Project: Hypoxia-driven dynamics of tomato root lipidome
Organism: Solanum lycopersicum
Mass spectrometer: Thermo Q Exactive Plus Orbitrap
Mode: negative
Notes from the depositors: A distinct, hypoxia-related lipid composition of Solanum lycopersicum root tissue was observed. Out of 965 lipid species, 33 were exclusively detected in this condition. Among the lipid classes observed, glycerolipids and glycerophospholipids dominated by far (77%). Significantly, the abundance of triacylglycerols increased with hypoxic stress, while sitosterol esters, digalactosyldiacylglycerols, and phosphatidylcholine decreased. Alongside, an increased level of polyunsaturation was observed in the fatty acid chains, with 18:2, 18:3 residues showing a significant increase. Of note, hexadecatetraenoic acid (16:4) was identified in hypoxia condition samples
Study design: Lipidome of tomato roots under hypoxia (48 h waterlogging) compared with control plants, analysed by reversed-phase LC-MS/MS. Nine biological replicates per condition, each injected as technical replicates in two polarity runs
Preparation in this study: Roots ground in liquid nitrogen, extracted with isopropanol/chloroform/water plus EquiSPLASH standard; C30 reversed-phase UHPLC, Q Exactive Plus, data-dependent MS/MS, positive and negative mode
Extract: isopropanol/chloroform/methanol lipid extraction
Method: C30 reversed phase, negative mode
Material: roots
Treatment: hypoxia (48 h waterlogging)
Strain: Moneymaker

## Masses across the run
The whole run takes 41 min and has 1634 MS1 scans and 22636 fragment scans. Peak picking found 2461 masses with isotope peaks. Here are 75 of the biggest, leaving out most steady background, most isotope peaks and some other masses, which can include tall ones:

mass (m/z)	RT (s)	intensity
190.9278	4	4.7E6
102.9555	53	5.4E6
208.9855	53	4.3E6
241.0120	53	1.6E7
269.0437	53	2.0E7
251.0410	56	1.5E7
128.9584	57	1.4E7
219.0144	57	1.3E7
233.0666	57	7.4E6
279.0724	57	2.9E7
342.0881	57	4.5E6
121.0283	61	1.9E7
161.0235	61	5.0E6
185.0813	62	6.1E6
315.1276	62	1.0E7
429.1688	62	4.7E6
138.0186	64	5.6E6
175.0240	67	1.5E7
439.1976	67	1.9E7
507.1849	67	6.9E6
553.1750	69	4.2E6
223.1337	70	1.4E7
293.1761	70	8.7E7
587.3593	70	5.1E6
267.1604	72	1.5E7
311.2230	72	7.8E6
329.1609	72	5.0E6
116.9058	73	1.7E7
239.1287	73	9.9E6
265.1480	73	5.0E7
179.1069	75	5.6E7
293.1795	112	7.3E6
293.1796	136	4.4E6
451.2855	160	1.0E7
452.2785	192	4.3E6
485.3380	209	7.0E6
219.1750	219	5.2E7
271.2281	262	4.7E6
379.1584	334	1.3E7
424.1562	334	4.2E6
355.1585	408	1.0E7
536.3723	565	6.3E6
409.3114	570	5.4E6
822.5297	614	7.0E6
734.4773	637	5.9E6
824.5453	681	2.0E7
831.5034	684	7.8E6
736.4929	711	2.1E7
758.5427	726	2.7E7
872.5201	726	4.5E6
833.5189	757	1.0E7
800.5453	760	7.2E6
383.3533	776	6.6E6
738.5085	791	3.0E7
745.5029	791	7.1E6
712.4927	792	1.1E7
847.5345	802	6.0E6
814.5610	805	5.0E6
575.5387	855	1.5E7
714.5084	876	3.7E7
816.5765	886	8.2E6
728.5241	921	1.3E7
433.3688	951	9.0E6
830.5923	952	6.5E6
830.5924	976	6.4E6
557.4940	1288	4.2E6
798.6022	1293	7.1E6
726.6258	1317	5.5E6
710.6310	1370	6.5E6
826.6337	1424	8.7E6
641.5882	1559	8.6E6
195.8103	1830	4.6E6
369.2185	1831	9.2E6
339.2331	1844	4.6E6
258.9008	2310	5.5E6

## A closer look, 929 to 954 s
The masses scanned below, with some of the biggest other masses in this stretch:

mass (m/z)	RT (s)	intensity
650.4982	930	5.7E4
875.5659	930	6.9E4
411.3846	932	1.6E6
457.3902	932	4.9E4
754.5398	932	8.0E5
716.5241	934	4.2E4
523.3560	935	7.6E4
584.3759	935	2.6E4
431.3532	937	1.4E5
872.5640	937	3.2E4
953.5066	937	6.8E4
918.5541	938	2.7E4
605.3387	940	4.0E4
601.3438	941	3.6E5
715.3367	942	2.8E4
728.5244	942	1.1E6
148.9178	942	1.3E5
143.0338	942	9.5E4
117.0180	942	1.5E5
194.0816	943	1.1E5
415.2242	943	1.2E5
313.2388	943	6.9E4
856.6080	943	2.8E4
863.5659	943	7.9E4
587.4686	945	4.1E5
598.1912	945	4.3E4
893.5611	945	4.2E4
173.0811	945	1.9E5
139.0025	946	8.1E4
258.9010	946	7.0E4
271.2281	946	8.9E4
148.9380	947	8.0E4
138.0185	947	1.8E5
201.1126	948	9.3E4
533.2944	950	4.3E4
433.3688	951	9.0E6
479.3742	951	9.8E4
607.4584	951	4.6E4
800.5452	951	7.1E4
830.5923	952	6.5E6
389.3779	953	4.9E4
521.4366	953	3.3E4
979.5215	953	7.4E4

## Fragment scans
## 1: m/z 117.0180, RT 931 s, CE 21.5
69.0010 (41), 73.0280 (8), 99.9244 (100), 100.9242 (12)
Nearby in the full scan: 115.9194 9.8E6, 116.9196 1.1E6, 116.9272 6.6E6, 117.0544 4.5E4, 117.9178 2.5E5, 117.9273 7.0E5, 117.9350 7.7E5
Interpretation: Likely inorganic or metal-containing ion. This scan alone may not settle the call. The spectrum may be mixed.

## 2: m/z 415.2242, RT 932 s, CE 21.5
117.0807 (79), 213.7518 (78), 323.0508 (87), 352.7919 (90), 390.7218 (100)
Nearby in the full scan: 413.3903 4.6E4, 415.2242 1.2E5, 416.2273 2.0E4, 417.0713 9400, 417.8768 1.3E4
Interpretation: Best ion formula, uncertain: C23H31N2O5-. Another ion of the same compound would help confirm this. Much of the strong signal is not assigned to this ion.

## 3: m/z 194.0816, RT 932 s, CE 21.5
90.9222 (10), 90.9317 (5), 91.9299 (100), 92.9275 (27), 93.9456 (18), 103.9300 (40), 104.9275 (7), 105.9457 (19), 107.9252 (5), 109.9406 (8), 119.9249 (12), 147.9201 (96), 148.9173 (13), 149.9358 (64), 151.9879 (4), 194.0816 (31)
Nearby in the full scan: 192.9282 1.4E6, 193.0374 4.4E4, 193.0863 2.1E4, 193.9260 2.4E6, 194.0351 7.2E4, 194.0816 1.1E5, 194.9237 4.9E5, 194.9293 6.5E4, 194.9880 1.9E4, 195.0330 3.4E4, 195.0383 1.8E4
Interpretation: Likely inorganic or metal-containing ion. The spectrum may be mixed.

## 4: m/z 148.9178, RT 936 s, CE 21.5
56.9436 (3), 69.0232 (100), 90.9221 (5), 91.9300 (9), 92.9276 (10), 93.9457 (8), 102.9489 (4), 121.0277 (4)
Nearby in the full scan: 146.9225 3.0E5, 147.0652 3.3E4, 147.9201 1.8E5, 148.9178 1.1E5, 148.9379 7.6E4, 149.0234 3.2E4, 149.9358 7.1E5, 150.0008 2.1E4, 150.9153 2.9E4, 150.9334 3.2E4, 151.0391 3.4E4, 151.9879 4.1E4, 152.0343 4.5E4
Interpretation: Likely inorganic or metal-containing ion. This scan alone may not settle the call.

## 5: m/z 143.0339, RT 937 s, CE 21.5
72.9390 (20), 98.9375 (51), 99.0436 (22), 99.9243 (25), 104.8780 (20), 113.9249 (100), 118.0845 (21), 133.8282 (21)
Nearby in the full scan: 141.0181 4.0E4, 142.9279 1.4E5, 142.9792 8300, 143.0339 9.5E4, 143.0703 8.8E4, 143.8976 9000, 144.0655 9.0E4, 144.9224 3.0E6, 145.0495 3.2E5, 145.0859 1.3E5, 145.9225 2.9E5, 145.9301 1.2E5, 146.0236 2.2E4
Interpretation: Likely inorganic or metal-containing ion. The spectrum may be mixed.

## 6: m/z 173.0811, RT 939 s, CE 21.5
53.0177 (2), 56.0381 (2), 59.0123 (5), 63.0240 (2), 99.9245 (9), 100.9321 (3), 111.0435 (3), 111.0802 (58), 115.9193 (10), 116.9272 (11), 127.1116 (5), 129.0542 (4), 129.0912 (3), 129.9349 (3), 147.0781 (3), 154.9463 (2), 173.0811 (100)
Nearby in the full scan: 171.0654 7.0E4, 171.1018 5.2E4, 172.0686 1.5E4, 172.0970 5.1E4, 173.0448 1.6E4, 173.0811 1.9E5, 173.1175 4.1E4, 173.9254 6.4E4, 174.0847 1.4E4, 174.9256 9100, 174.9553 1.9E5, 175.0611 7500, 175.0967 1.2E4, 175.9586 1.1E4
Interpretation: Likely inorganic or metal-containing ion. This scan alone may not settle the call.

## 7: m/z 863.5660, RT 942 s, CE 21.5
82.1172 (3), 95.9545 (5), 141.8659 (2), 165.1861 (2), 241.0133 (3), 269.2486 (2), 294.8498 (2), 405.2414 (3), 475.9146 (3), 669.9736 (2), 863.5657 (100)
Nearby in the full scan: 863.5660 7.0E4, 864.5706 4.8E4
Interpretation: Best ion formula, uncertain: C45H84O13P-.

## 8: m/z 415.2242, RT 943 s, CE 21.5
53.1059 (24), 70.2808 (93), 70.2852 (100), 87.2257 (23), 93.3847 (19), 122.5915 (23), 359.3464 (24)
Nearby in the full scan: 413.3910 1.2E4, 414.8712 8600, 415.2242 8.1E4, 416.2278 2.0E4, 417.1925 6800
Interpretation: Best ion formula, uncertain: C23H31N2O5-. Another ion of the same compound would help confirm this. Much of the strong signal is not assigned to this ion.

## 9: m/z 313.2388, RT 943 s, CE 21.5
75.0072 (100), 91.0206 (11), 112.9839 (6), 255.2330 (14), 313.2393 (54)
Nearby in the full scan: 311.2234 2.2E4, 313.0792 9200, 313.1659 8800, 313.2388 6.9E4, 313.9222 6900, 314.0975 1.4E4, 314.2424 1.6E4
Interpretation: C18H33O4-; most likely C18H34O4 as [M-H]-. No structure assigned. Much of the strong signal is not assigned to this ion.

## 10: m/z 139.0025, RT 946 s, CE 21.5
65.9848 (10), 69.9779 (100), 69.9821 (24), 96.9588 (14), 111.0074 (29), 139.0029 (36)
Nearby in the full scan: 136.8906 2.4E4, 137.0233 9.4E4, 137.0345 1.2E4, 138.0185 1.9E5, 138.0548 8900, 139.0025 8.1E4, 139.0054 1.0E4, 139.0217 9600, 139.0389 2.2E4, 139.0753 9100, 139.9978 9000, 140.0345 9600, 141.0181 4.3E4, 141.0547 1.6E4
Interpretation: Likely inorganic or metal-containing ion.

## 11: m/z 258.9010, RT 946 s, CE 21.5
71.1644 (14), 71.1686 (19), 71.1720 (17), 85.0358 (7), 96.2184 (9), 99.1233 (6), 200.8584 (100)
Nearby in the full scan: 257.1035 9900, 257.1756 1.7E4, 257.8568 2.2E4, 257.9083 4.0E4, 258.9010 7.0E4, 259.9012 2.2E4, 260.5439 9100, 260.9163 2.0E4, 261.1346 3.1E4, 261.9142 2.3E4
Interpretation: Likely inorganic or metal-containing ion. This scan alone may not settle the call.

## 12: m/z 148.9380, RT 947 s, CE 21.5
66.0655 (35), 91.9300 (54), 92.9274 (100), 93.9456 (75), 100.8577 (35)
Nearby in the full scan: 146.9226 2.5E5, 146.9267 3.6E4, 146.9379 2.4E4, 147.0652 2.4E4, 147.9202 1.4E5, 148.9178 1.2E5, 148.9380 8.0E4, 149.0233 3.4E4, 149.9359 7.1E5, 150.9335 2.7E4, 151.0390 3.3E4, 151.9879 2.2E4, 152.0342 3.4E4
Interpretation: Likely inorganic or metal-containing ion. The spectrum may be mixed.

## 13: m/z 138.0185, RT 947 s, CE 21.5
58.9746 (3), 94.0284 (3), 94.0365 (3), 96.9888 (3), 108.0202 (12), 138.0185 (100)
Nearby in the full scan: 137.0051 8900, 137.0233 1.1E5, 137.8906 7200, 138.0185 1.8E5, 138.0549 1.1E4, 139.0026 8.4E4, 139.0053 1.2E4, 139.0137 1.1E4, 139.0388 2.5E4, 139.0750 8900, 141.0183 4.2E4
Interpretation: Mass differences fit CO2 to 94.0284. Formula: undetermined. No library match.

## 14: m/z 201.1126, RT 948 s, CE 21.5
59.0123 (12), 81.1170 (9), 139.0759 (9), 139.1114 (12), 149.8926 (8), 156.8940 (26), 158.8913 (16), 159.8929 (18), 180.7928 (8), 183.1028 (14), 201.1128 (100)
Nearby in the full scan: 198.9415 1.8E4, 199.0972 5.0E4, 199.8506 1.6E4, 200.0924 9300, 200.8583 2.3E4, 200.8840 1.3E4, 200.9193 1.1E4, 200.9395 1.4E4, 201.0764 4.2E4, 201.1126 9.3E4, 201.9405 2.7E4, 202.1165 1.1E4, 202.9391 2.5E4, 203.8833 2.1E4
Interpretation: Composition C10H17O4-; not identified further. The spectrum may be mixed.

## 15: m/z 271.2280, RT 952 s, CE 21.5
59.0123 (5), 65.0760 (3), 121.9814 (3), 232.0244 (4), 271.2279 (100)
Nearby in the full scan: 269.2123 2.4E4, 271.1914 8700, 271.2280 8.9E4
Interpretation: Best ion formula, uncertain: C16H31O3-.

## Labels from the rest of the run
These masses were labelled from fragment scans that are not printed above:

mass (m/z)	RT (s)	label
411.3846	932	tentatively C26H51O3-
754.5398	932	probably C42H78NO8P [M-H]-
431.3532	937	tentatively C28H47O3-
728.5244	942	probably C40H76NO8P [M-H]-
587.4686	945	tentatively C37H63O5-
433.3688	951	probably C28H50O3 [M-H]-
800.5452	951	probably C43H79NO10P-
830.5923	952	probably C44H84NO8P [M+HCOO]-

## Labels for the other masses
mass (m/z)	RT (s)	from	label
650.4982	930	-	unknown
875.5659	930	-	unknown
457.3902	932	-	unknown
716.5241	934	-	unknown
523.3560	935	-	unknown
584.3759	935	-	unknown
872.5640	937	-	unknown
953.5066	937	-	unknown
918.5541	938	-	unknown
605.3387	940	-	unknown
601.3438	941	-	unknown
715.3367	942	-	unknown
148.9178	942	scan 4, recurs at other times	probably an inorganic or metal-containing ion (perhaps background, or a peak's tail)
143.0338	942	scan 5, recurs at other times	probably an inorganic or metal-containing ion (perhaps background, or a peak's tail)
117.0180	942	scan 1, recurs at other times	probably an inorganic or metal-containing ion (perhaps background, or a peak's tail)
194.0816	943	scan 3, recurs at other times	probably an inorganic or metal-containing ion (perhaps background, or a peak's tail)
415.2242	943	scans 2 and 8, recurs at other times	tentatively C23H31N2O5- (the spectrum may be mixed) (perhaps background, or a peak's tail)
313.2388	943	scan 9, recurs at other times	probably C18H34O4 [M-H]- (the spectrum may be mixed) (perhaps background, or a peak's tail)
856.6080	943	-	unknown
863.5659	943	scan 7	tentatively C45H84O13P-
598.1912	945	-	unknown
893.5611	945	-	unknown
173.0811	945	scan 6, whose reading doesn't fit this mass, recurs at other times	unknown (perhaps background, or a peak's tail)
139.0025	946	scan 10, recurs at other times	probably an inorganic or metal-containing ion (perhaps background, or a peak's tail)
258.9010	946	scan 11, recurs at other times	probably an inorganic or metal-containing ion (perhaps background, or a peak's tail)
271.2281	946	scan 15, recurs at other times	tentatively C16H31O3- (perhaps background, or a peak's tail)
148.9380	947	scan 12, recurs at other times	probably an inorganic or metal-containing ion (perhaps background, or a peak's tail)
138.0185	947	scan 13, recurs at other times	unknown (perhaps background, or a peak's tail)
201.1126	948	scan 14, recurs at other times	probably C10H17O4- (the spectrum may be mixed) (perhaps background, or a peak's tail)
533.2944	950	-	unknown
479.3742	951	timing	probably [M+HCOO]- of the molecule that gives 433.3688 (C28H50O3)
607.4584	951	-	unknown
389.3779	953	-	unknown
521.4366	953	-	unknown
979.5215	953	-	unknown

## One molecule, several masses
- At 951 s, 2 masses probably come from one molecule, C28H50O3: 433.3688 [M-H]- and 479.3742 [M+HCOO]-.